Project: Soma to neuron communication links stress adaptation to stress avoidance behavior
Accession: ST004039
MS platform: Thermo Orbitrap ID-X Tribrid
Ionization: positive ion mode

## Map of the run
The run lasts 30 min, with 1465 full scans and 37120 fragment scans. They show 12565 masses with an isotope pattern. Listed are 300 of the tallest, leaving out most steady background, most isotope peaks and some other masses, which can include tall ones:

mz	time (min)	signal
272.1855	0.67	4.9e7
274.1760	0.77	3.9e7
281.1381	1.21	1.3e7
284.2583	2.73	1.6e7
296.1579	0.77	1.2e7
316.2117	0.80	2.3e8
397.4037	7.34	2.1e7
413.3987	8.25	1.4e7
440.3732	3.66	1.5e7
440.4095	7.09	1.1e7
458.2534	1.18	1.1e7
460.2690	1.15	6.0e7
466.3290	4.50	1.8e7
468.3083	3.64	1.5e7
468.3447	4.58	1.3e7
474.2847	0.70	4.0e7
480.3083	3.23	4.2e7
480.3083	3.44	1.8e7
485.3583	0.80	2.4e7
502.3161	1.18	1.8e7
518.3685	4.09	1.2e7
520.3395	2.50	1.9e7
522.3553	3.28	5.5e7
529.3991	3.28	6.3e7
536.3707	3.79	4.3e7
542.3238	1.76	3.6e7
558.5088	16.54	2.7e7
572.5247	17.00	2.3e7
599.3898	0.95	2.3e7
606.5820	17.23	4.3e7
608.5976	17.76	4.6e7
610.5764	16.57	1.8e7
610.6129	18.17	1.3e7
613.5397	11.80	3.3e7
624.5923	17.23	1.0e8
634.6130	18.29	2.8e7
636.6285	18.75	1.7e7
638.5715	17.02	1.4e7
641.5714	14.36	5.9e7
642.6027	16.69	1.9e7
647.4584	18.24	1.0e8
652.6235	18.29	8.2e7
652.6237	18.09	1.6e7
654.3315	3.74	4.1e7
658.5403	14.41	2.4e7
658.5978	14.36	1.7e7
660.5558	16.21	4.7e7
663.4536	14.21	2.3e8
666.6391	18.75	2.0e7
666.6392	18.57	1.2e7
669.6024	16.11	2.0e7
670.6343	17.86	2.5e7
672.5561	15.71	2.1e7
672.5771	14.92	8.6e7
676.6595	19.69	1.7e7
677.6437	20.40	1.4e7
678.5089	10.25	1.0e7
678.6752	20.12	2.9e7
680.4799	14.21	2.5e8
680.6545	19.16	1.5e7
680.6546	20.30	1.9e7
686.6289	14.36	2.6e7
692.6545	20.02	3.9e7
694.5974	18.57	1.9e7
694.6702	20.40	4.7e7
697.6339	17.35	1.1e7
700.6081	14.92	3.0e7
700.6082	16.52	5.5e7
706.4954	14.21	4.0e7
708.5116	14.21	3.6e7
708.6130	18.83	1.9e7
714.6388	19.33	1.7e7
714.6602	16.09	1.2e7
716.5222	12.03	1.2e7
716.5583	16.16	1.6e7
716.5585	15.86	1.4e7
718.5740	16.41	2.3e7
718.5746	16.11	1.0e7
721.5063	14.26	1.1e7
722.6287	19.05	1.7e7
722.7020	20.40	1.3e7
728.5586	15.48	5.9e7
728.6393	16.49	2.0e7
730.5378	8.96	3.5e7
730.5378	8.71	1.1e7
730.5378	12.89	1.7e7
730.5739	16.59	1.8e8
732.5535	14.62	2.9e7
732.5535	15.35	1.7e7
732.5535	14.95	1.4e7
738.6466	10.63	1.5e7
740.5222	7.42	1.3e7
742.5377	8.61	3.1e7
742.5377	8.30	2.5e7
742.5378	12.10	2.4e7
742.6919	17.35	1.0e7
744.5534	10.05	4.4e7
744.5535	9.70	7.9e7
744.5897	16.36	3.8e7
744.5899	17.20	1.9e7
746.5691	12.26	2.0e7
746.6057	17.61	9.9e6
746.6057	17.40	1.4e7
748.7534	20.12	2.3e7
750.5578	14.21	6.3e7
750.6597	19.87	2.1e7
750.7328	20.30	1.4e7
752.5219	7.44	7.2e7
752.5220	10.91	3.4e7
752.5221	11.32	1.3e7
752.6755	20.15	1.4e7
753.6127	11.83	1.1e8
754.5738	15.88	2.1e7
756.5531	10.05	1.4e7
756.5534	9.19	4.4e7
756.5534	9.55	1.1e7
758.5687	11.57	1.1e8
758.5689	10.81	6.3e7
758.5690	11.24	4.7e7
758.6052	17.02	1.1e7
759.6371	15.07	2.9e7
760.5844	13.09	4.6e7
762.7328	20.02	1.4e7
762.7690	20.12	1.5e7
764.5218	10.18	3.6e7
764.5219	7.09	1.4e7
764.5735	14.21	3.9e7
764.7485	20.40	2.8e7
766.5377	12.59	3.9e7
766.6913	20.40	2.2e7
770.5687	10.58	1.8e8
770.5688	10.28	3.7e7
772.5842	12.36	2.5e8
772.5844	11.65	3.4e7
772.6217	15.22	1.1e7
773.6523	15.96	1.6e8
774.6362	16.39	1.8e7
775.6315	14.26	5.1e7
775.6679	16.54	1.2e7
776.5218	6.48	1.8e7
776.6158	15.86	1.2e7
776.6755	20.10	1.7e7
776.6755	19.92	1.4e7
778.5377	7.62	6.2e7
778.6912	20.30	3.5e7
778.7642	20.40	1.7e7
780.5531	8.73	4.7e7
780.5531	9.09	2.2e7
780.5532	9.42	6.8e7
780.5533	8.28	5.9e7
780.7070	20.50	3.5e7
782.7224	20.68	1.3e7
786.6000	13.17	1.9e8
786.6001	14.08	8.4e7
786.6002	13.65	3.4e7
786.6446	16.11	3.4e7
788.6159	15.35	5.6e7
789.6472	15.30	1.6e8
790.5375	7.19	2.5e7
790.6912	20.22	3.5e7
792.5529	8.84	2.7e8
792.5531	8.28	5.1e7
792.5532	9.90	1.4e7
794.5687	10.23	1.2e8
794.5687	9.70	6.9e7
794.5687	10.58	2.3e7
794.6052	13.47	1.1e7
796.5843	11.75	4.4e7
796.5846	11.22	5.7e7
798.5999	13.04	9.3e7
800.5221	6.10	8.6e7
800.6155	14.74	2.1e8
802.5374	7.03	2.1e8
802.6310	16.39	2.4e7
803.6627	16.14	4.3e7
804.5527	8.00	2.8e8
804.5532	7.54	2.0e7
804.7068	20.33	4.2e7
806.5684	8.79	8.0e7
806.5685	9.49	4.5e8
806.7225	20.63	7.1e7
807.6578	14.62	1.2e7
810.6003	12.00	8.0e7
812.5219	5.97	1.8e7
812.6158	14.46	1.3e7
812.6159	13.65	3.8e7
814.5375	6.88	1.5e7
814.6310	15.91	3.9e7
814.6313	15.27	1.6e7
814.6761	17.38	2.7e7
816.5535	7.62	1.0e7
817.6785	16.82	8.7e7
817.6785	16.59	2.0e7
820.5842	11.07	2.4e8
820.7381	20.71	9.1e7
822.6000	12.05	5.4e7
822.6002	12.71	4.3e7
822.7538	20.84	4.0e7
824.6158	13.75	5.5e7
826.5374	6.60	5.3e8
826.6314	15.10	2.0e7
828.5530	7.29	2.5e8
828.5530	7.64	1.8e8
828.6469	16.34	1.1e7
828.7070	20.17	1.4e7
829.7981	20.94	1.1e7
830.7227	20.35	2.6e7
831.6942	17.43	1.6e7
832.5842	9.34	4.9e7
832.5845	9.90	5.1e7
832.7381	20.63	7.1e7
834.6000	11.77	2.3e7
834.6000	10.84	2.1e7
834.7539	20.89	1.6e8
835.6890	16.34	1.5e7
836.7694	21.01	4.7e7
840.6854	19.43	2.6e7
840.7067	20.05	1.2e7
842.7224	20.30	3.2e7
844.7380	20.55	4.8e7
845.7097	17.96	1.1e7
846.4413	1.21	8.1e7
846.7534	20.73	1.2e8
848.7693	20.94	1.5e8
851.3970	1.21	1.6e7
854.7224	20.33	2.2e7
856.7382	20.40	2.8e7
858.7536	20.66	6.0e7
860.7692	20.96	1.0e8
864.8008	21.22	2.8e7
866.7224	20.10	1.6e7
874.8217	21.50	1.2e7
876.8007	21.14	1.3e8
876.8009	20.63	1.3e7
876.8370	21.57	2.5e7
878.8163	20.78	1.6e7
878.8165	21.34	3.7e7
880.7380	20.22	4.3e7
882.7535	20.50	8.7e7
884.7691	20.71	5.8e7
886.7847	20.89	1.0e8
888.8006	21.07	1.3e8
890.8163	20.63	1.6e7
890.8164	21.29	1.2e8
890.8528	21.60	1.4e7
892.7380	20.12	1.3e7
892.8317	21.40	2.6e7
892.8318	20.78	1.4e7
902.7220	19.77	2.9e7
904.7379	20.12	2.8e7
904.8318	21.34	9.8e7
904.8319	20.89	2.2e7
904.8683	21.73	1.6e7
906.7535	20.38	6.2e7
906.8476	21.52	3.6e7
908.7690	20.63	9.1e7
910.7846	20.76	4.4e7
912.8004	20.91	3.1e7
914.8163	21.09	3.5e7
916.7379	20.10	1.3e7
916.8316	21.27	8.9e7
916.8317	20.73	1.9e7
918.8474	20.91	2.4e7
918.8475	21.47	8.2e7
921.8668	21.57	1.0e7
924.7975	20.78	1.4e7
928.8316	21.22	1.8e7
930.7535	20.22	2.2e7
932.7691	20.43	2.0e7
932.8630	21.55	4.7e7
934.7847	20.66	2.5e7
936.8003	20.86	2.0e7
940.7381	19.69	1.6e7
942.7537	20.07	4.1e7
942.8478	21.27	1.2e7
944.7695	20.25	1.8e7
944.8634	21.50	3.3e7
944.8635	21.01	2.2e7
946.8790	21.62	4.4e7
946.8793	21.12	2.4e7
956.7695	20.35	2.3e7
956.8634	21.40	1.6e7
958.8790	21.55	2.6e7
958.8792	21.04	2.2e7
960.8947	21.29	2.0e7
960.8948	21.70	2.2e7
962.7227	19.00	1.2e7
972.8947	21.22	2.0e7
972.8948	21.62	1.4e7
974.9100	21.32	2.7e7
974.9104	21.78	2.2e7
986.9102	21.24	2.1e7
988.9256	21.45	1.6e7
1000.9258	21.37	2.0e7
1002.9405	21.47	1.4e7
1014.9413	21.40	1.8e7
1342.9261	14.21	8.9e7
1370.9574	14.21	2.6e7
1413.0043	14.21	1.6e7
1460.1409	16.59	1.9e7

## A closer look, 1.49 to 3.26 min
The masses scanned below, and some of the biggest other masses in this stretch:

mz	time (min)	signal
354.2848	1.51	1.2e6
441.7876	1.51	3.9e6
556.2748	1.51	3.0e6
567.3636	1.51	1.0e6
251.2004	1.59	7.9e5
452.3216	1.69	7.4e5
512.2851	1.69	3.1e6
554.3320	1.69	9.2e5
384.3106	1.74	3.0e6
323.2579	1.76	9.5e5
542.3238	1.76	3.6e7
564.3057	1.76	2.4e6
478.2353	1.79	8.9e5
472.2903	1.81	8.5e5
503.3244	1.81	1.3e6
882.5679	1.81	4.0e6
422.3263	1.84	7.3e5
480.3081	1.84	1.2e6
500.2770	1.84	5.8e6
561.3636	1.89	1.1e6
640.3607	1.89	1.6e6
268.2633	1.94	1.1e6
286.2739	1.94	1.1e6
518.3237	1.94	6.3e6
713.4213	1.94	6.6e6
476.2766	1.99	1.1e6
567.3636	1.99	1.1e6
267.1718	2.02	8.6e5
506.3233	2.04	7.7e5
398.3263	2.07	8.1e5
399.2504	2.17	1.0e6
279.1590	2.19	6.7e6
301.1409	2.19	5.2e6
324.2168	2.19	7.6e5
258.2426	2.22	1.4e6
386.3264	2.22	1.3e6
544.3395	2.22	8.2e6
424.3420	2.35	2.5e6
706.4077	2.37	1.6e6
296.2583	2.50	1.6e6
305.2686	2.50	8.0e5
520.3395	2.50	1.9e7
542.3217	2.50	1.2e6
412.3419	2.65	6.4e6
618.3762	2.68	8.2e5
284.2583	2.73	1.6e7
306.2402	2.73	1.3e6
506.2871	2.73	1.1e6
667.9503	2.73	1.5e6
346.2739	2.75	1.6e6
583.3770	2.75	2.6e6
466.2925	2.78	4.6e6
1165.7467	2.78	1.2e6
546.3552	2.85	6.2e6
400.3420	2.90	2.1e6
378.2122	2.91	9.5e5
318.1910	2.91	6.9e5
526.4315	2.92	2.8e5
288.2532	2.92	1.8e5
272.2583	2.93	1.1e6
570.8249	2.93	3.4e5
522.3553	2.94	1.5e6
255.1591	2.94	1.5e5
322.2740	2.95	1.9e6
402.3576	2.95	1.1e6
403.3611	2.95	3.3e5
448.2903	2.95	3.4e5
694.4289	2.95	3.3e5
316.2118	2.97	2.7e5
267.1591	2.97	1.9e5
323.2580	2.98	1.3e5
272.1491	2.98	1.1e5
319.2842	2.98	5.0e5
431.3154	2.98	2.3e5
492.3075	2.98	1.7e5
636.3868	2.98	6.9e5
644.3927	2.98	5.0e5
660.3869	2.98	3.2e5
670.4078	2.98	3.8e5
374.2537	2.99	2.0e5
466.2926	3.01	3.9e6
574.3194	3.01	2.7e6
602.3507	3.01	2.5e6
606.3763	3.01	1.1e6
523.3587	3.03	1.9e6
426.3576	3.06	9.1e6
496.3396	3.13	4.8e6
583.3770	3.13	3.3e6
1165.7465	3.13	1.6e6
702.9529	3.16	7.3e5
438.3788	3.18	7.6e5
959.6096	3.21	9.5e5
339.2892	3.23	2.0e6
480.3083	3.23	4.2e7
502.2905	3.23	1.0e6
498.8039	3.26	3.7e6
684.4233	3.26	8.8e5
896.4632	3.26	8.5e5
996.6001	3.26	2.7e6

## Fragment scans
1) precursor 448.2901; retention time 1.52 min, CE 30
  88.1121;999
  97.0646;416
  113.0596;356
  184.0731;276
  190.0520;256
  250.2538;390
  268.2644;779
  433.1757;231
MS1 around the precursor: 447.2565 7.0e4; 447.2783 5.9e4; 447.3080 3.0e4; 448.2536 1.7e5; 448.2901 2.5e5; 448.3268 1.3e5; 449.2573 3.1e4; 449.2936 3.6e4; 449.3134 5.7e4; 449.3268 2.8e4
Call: Fragments with one fitting formula: 113.0596 C6H9O2+, 97.0646 C6H9O+, 88.1121 C5H14N+. The spectrum may be mixed.

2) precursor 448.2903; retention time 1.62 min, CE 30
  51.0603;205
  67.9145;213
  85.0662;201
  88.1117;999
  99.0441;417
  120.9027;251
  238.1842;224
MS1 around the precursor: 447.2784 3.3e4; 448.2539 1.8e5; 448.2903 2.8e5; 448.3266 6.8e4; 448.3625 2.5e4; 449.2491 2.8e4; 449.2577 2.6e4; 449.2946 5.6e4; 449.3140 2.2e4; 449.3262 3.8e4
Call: Fragments with one fitting formula: 99.0441 C5H7O2+, 88.1117 C5H14N+. Formula candidates: C22H42NO8+ 0.54. The spectrum may be mixed.

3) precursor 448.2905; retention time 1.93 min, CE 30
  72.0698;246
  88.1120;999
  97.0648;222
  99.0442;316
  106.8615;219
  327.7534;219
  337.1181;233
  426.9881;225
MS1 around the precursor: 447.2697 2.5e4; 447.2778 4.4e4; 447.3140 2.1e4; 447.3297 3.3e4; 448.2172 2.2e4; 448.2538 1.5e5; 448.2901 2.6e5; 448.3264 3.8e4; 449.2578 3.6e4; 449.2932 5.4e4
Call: Formula candidates: C22H42NO8+ 0.53. Under C22H42NO8+: fragment formulas: 99.0442 C5H7O2+, 97.0648 C6H9O+.

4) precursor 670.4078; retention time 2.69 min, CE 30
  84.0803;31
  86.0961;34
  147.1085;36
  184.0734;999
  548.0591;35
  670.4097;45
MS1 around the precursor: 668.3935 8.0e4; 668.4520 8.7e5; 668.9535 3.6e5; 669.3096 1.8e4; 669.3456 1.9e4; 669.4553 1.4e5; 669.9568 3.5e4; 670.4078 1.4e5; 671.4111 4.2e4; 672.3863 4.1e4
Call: Tentative composition C35H61NO9P+. Confidence 0.52.
Peak formulas, by exact mass:
  670.4097 C35H61NO9P+ precursor
  184.0734 C5H15NO4P+

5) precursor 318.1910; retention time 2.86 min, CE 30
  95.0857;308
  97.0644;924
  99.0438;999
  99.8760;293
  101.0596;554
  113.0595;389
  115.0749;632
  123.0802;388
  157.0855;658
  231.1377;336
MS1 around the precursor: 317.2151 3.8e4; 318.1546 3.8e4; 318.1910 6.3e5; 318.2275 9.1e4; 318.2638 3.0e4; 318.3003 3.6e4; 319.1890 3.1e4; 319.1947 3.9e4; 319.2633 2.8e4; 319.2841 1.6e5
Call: Tentative composition C15H28NO6+. Confidence 0.87.
Peak formulas, by exact mass:
  157.0855 C8H13O3+
  123.0802 C8H11O+
  115.0749 C6H11O2+
  113.0595 C6H9O2+
  101.0596 C5H9O2+
  99.0438 C5H7O2+
  97.0644 C6H9O+
  95.0857 C7H11+

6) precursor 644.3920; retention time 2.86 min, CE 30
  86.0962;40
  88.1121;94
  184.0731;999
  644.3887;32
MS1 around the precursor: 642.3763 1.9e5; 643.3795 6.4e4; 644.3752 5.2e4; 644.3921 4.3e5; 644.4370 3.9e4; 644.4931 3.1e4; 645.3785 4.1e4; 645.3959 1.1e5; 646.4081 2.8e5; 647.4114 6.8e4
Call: Tentative composition C33H59NO9P+. This ion alone may not settle the call. Confidence 0.84.
Peak formulas, by exact mass:
  644.3887 C33H59NO9P+ precursor
  184.0731 C5H15NO4P+
  88.1121 C5H14N+

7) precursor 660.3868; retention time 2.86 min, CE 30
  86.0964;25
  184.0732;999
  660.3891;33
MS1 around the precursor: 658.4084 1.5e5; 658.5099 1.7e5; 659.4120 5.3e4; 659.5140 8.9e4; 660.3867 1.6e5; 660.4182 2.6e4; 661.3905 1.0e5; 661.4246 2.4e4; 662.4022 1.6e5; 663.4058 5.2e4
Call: Composition C33H59NO10P+; not identified further. Confidence 0.97.
Peak formulas, by exact mass:
  660.3891 C33H59NO10P+ precursor
  184.0732 C5H15NO4P+

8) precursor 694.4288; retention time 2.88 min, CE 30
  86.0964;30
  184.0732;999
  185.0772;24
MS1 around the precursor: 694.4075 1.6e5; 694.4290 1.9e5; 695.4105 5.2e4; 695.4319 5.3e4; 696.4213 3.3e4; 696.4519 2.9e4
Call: Tentative composition C34H65NO11P+. This ion alone may not settle the call. Confidence 0.63.
Peak formulas, by exact mass:
  184.0732 C5H15NO4P+

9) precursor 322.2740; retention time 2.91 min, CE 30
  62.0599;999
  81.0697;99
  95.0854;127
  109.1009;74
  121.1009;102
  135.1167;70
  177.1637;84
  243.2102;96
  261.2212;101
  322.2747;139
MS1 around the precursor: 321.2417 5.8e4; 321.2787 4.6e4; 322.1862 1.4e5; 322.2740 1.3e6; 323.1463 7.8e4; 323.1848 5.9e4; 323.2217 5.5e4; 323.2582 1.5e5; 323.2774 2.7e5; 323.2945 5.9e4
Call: Tentatively the lipid NAE 18:3 (C20H35NO2, [M+H]+). Confidence 0.96.
Peak formulas, by exact mass:
  322.2747 C20H36NO2+ precursor
  261.2212 C18H29O+
  243.2102 C18H27+
  177.1637 C13H21+
  135.1167 C10H15+
  121.1009 C9H13+
  109.1009 C8H13+
  95.0854 C7H11+
  81.0697 C6H9+
  62.0599 C2H8NO+

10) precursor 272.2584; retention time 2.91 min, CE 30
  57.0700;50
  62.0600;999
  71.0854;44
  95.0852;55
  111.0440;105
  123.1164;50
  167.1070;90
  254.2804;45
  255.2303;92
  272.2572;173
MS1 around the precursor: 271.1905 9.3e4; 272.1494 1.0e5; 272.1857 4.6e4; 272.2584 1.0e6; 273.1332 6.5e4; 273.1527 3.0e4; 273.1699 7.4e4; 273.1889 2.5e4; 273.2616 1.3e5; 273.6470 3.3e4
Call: [M+H]+ of NAE 14:0, C16H33NO2 (rule-based lipid annotation).
Peak formulas, by exact mass:
  272.2572 C16H34NO2+ precursor
  255.2303 C16H31O2+
  123.1164 C9H15+
  95.0852 C7H11+
  71.0854 C5H11+
  62.0600 C2H8NO+
  57.0700 C4H9+

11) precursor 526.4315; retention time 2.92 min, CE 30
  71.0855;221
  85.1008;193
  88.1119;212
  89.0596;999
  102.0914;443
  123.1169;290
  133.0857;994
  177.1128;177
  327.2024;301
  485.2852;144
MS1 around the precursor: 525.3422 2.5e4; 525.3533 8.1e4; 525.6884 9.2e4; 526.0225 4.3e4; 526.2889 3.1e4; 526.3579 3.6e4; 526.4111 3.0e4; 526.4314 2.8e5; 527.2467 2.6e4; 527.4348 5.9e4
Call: Composition C27H60NO8+; not identified further. Confidence 0.99. Class: Organooxygen compounds.
Peak formulas, by exact mass:
  123.1169 C9H15+
  85.1008 C6H13+
  71.0855 C5H11+

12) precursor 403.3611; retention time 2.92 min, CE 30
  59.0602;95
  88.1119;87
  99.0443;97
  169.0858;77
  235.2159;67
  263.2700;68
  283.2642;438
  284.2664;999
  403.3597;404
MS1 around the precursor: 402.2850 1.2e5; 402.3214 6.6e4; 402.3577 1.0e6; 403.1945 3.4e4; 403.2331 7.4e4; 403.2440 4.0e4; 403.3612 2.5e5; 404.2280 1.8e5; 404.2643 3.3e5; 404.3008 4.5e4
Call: Tentative composition C23H48NO4+. The selected precursor is its M+1 isotope peak.

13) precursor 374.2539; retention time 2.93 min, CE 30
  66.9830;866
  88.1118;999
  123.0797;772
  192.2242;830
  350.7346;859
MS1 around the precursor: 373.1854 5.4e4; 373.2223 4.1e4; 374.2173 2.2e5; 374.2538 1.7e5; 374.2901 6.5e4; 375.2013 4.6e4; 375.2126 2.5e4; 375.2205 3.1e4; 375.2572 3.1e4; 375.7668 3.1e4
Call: Tentative composition C19H36NO6+. This scan alone may not settle the call. Some main peaks are unassigned, so the spectrum may be mixed. The spectrum may be mixed.

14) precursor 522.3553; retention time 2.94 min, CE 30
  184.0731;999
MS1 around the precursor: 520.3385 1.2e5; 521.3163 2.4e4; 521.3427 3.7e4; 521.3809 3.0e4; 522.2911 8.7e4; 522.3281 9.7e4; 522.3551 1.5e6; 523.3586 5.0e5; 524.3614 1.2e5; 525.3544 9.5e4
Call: Composition C26H53NO7P+; not identified further. Confidence 1.00. Class: Glycerophospholipids.
Peak formulas, by exact mass:
  184.0731 C5H15NO4P+

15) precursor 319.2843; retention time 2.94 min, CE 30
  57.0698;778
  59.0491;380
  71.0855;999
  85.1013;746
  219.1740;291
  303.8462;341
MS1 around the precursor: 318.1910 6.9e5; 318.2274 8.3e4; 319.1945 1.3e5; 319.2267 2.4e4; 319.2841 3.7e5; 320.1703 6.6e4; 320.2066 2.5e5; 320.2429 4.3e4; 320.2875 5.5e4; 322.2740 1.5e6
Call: Ion C18H39O4+, likely [M+H]+ of C18H38O4; structure open. Confidence 0.95. Class: Organooxygen compounds.
Peak formulas, by exact mass:
  85.1013 C6H13+
  71.0855 C5H11+
  59.0491 C3H7O+
  57.0698 C4H9+

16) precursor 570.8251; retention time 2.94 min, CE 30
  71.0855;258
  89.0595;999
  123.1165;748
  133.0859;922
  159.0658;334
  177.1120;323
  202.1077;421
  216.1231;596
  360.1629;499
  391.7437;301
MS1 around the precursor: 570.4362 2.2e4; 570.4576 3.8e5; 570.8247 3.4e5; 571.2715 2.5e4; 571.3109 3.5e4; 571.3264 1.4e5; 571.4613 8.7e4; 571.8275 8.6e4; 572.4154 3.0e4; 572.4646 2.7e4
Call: Fragments with one fitting formula: 159.0658 C8H7N4+, 133.0859 C6H13O3+, 123.1165 C9H15+, 89.0595 C4H9O2+, 71.0855 C5H11+. The spectrum may be mixed.

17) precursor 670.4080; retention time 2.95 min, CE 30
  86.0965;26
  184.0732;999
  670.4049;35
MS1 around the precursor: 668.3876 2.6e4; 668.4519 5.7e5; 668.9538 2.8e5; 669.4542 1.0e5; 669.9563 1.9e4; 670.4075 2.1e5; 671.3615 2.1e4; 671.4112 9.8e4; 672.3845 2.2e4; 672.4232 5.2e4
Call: Tentative composition C35H61NO9P+. Confidence 0.52.
Peak formulas, by exact mass:
  670.4049 C35H61NO9P+ precursor
  184.0732 C5H15NO4P+

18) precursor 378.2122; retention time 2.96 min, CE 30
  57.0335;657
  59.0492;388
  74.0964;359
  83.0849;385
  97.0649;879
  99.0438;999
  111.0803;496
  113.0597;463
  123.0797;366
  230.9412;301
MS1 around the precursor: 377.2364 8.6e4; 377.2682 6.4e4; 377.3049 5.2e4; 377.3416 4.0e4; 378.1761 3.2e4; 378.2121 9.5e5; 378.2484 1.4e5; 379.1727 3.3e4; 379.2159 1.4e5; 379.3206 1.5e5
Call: Composition C17H32NO8+; not identified further. Confidence 0.98.
Peak formulas, by exact mass:
  123.0797 C8H11O+
  113.0597 C6H9O2+
  111.0803 C7H11O+
  99.0438 C5H7O2+
  97.0649 C6H9O+
  83.0849 C6H11+
  59.0492 C3H7O+
  57.0335 C3H5O+

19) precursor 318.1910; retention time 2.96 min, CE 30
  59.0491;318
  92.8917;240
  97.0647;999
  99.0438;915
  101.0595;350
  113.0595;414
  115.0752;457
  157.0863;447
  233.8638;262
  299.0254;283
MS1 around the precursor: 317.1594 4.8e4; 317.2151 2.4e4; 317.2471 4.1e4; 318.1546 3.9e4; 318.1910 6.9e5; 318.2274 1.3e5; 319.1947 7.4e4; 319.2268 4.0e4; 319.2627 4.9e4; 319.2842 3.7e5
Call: Ion C15H28NO6+, likely [M+NH4]+ of C15H24O6; structure open. Confidence 0.88.
Peak formulas, by exact mass:
  157.0863 C8H13O3+
  115.0752 C6H11O2+
  113.0595 C6H9O2+
  101.0595 C5H9O2+
  99.0438 C5H7O2+
  97.0647 C6H9O+
  59.0491 C3H7O+

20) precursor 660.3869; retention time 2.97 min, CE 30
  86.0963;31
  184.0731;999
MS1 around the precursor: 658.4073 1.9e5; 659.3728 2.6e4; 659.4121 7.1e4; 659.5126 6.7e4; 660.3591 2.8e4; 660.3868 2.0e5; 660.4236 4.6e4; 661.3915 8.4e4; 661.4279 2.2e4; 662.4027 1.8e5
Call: Tentative composition C33H59NO10P+. Confidence 0.54.
Peak formulas, by exact mass:
  184.0731 C5H15NO4P+

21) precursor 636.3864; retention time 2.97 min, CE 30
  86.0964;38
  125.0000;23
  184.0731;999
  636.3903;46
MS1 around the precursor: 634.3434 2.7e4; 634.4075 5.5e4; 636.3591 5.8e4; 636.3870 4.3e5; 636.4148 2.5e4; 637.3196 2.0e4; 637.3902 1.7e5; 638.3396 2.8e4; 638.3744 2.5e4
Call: Tentative composition C31H59NO10P+.
Peak formulas, by exact mass:
  636.3903 C31H59NO10P+ precursor
  184.0731 C5H15NO4P+

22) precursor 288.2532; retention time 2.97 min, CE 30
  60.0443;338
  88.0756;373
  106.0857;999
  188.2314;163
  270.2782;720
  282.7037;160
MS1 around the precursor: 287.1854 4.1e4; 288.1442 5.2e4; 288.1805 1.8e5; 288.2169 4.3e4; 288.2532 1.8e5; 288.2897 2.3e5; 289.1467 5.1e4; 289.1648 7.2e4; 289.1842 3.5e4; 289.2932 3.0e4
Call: Likely Lauryl diethanolamide, CCCCCCCCCCCC(=O)N(CCO)CCO or a close isomer (C16H33NO3, [M+H]+). Confidence 0.74. Class: Fatty Acyls. The spectrum may be mixed.
Peak formulas, by exact mass:
  106.0857 C4H12NO2+
  88.0756 C4H10NO+
  60.0443 C2H6NO+

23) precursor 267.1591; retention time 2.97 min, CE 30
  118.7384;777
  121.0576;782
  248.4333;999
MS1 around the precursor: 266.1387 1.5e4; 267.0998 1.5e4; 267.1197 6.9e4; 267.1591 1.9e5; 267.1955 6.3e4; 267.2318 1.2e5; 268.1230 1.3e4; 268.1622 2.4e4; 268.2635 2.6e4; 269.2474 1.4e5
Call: Composition C15H23O4+; not identified further. This scan alone may not settle the call. Some main peaks are unassigned, so the spectrum may be mixed. The spectrum may be mixed.

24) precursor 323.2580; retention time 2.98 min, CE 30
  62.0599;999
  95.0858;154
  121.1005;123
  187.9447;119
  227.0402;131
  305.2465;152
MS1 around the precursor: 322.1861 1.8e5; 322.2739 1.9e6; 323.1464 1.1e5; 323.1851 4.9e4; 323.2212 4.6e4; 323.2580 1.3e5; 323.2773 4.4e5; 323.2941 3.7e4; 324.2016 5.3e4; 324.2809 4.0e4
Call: Fragments with one fitting formula: 121.1005 C9H13+, 95.0858 C7H11+, 62.0599 C2H8NO+. The spectrum may be mixed.

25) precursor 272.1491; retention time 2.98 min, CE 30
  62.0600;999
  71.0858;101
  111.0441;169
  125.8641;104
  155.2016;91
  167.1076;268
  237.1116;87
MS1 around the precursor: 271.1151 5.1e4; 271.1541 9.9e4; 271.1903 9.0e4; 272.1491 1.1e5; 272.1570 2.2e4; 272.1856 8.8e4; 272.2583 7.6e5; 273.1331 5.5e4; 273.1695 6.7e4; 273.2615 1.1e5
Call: Tentative composition C13H22NO5+. This scan alone may not settle the call. Confidence 0.86. The spectrum may be mixed.
Peak formulas, by exact mass:
  237.1116 C13H17O4+
  111.0441 C6H7O2+
  71.0858 C5H11+

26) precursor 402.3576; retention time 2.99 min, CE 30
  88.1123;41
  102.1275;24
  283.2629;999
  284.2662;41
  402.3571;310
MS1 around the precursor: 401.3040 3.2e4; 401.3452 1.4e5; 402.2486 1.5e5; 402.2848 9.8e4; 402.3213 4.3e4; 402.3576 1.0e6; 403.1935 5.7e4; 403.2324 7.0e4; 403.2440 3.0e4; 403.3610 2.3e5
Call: Composition C23H48NO4+; not identified further. Confidence 0.98.
Peak formulas, by exact mass:
  402.3571 C23H48NO4+ precursor
  283.2629 C18H35O2+
  88.1123 C5H14N+

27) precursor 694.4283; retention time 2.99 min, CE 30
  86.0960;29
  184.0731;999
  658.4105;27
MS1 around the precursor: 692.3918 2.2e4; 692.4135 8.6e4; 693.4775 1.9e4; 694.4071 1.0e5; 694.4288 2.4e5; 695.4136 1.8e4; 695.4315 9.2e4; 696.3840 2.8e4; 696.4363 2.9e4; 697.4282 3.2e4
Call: Tentative composition C34H65NO11P+. This ion alone may not settle the call. Confidence 0.58.
Peak formulas, by exact mass:
  184.0731 C5H15NO4P+

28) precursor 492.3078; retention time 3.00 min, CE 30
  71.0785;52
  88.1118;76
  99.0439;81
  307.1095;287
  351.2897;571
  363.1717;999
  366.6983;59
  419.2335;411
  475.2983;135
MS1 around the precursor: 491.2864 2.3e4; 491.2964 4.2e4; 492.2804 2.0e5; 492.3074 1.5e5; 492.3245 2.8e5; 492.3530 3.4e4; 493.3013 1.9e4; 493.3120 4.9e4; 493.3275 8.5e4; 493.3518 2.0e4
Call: Fragments with one fitting formula: 99.0439 C5H7O2+, 88.1118 C5H14N+. The spectrum may be mixed.

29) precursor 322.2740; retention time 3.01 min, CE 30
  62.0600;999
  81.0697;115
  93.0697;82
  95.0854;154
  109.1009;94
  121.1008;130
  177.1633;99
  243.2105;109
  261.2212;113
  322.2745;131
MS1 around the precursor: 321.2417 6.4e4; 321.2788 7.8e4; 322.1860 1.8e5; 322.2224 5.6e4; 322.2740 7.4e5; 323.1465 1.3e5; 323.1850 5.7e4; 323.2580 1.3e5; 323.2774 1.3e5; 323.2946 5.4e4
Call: Tentatively the lipid NAE 18:3 (C20H35NO2, [M+H]+). Confidence 0.95.
Peak formulas, by exact mass:
  322.2745 C20H36NO2+ precursor
  261.2212 C18H29O+
  243.2105 C18H27+
  177.1633 C13H21+
  121.1008 C9H13+
  109.1009 C8H13+
  95.0854 C7H11+
  93.0697 C7H9+
  81.0697 C6H9+
  62.0600 C2H8NO+

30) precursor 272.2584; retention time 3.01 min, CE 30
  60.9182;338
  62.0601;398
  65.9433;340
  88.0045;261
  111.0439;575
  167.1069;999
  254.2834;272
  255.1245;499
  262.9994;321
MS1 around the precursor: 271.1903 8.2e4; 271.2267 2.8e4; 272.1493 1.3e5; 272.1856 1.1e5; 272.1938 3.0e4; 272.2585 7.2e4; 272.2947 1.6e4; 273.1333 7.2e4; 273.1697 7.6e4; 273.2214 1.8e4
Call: Tentative composition C16H34NO2+. Some main peaks are unassigned, so the spectrum may be mixed. The spectrum may be mixed.

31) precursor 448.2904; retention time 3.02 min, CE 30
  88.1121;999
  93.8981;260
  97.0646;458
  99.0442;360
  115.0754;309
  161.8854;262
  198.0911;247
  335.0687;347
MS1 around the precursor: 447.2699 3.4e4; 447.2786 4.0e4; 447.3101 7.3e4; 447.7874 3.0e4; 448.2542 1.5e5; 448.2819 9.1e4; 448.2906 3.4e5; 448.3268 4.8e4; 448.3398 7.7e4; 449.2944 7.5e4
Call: Formula candidates: C22H42NO8+ 0.84. Under C22H42NO8+: assigned product ions: 198.0911 C13H12NO+, 115.0754 C6H11O2+, 99.0442 C5H7O2+, 97.0646 C6H9O+. The spectrum may be mixed.

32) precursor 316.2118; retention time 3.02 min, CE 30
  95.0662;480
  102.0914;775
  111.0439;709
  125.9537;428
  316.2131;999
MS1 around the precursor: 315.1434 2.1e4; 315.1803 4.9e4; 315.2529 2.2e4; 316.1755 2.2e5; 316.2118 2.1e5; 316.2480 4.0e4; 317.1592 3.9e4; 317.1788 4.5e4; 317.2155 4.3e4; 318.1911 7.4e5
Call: Tentative composition C16H30NO5+. Confidence 0.70. The spectrum may be mixed.
Peak formulas, by exact mass:
  316.2131 C16H30NO5+ precursor
  111.0439 C6H7O2+
  102.0914 C5H12NO+

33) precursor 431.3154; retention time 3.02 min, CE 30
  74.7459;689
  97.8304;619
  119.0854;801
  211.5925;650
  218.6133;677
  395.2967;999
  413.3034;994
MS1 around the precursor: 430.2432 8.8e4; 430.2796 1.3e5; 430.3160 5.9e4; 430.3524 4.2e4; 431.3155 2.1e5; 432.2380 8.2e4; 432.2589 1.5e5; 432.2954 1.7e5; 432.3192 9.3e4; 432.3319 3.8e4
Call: Composition C27H43O4+; not identified further.

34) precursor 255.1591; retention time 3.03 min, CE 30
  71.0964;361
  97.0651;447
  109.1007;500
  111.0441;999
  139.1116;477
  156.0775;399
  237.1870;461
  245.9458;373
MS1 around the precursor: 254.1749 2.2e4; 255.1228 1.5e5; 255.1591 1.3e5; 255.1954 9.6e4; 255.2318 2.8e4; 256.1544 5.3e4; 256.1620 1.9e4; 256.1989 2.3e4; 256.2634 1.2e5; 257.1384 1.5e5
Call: Tentative composition C14H23O4+. Confidence 0.52. The spectrum may be mixed.
Peak formulas, by exact mass:
  139.1116 C9H15O+
  111.0441 C6H7O2+
  109.1007 C8H13+
  97.0651 C6H9O+

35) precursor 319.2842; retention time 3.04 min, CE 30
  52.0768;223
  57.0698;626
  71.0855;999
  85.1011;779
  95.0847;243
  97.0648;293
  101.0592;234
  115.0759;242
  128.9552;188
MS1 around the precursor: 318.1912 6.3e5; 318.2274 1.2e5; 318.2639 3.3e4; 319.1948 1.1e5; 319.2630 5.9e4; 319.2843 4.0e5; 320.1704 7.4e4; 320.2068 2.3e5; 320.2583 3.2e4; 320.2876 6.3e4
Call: Ion C18H39O4+, likely [M+H]+ of C18H38O4; structure open. Confidence 0.95.
Peak formulas, by exact mass:
  115.0759 C6H11O2+
  101.0592 C5H9O2+
  97.0648 C6H9O+
  95.0847 C7H11+
  85.1011 C6H13+
  71.0855 C5H11+
  57.0698 C4H9+

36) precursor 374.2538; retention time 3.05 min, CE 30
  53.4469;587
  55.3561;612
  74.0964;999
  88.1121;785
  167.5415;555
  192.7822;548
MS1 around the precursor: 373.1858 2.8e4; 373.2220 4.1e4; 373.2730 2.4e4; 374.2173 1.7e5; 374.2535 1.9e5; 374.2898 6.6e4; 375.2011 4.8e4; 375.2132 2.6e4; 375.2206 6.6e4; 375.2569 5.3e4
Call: Tentative composition C19H36NO6+. This scan alone may not settle the call. Some main peaks are unassigned, so the spectrum may be mixed. The spectrum may be mixed.

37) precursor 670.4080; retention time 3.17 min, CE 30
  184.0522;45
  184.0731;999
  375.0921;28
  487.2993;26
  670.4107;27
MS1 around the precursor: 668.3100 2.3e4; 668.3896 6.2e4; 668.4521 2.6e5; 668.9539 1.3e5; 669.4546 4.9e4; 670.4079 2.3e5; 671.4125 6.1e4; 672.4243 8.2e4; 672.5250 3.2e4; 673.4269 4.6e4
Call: Tentative composition C35H61NO9P+. Confidence 0.52.
Peak formulas, by exact mass:
  670.4107 C35H61NO9P+ precursor
  184.0731 C5H15NO4P+

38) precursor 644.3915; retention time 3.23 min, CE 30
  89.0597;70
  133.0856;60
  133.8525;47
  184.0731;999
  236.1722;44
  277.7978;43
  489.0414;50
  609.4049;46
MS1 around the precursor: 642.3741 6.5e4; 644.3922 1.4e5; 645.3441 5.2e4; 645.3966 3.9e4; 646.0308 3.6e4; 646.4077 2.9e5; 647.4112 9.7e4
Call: Tentative composition C33H59NO9P+. This ion alone may not settle the call. Confidence 0.61.
Peak formulas, by exact mass:
  184.0731 C5H15NO4P+

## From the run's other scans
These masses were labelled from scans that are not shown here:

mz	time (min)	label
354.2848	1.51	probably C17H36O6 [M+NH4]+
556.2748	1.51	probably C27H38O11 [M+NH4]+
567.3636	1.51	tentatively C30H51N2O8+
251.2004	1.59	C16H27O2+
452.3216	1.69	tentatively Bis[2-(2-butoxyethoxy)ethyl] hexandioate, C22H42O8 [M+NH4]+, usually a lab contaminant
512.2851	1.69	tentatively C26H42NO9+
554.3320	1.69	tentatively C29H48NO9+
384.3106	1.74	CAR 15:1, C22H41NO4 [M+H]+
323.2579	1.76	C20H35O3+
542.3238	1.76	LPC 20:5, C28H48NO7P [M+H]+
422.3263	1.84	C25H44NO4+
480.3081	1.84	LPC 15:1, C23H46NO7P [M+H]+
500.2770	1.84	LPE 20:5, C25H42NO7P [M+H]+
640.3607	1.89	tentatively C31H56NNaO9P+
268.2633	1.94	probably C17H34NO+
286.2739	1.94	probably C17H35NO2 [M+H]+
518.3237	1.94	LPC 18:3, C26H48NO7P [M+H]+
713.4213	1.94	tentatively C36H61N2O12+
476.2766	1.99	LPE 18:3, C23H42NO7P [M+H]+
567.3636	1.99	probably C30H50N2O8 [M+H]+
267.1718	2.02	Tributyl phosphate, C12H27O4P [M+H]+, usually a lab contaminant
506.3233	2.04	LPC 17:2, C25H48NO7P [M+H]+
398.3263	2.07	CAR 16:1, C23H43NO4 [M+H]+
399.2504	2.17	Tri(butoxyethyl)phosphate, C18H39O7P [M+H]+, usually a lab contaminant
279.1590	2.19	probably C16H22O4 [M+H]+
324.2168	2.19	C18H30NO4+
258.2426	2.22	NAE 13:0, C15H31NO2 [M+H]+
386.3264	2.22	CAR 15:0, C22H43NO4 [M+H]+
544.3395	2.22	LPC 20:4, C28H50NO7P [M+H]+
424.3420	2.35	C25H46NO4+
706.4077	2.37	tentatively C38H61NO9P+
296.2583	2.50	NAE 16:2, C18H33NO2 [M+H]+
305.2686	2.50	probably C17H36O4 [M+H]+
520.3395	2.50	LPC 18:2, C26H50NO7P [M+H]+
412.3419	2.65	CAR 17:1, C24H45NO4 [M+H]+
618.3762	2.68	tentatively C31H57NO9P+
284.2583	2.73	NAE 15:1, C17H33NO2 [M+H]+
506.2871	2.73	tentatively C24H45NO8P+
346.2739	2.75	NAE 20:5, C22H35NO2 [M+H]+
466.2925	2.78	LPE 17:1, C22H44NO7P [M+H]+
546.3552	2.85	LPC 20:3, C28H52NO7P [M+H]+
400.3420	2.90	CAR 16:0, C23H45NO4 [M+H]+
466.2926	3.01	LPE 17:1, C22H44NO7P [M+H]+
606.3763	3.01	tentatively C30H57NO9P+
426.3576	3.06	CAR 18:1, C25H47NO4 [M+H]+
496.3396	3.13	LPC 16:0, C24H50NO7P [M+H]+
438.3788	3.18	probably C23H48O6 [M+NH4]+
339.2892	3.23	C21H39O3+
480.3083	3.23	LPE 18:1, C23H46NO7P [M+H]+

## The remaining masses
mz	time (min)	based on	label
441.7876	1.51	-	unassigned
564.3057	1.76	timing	probably [M+Na]+ of the molecule that gives 542.3238 (LPC 20:5)
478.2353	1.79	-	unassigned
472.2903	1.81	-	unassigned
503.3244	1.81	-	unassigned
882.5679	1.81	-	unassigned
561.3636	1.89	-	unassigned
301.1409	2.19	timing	probably [M+Na]+ of the molecule that gives 279.1590 (C16H22O4)
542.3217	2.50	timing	probably [M+Na]+ of the molecule that gives 520.3395 (LPC 18:2)
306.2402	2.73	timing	probably [M+Na]+ of the molecule that gives 284.2583 (NAE 15:1)
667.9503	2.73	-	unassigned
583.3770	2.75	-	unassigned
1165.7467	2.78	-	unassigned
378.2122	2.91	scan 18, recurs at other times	C17H32NO8+ (perhaps background, or a peak's tail)
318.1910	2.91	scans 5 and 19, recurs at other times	probably C15H24O6 [M+NH4]+ (perhaps background, or a peak's tail)
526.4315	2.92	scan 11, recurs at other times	C27H60NO8+ (perhaps background, or a peak's tail)
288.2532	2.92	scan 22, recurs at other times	likely Lauryl diethanolamide or an isomer, C16H33NO3 [M+H]+ (the spectrum may be mixed), usually a lab contaminant (perhaps background, or a peak's tail)
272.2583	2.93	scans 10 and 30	NAE 14:0, C16H33NO2 [M+H]+
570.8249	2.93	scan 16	unassigned
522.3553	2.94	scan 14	C26H53NO7P+
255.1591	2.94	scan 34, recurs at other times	tentatively C14H23O4+ (the spectrum may be mixed) (perhaps background, or a peak's tail)
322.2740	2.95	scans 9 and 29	tentatively NAE 18:3, C20H35NO2 [M+H]+
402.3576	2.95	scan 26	C23H48NO4+
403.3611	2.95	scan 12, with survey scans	probably an isotope peak of 402.3576
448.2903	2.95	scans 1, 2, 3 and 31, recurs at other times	unassigned (perhaps background, or a peak's tail)
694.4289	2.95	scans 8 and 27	tentatively C34H65NO11P+
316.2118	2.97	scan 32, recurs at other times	tentatively C16H30NO5+ (the spectrum may be mixed) (perhaps background, or a peak's tail)
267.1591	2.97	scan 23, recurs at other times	probably C15H23O4+ (the spectrum may be mixed) (perhaps background, or a peak's tail)
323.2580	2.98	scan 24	unassigned
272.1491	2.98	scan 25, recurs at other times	tentatively C13H22NO5+ (the spectrum may be mixed) (perhaps background, or a peak's tail)
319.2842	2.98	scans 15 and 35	probably C18H38O4 [M+H]+
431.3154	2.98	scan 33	probably C27H43O4+
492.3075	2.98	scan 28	unassigned
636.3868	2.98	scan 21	tentatively C31H59NO10P+
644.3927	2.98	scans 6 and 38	tentatively C33H59NO9P+
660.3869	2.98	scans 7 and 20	C33H59NO10P+
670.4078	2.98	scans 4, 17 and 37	tentatively C35H61NO9P+
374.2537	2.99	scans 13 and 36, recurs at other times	tentatively C19H36NO6+ (the spectrum may be mixed) (perhaps background, or a peak's tail)
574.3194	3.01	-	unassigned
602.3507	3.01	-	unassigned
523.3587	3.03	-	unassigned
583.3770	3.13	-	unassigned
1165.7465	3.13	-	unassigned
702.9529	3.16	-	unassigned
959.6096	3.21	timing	probably [2M+H]+ of the molecule that gives 480.3083 (LPE 18:1)
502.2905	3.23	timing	probably [M+Na]+ of the molecule that gives 480.3083 (LPE 18:1)
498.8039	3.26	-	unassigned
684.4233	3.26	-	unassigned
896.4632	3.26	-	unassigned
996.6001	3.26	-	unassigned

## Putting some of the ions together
- At 1.76 min, 2 masses probably come from one molecule, LPC 20:5 (C28H48NO7P): 542.3238 [M+H]+ and 564.3057 [M+Na]+.
- At 2.19 min, 2 masses probably come from one molecule, C16H22O4: 279.1590 [M+H]+ and 301.1409 [M+Na]+.
- At 2.50 min, 2 masses probably come from one molecule, LPC 18:2 (C26H50NO7P): 520.3395 [M+H]+ and 542.3217 [M+Na]+.
- At 2.73 min, 2 masses probably come from one molecule, NAE 15:1 (C17H33NO2): 284.2583 [M+H]+ and 306.2402 [M+Na]+.
- At 3.23 min, 3 masses probably come from one molecule, LPE 18:1 (C23H46NO7P): 480.3083 [M+H]+, 502.2905 [M+Na]+ and 959.6096 [2M+H]+.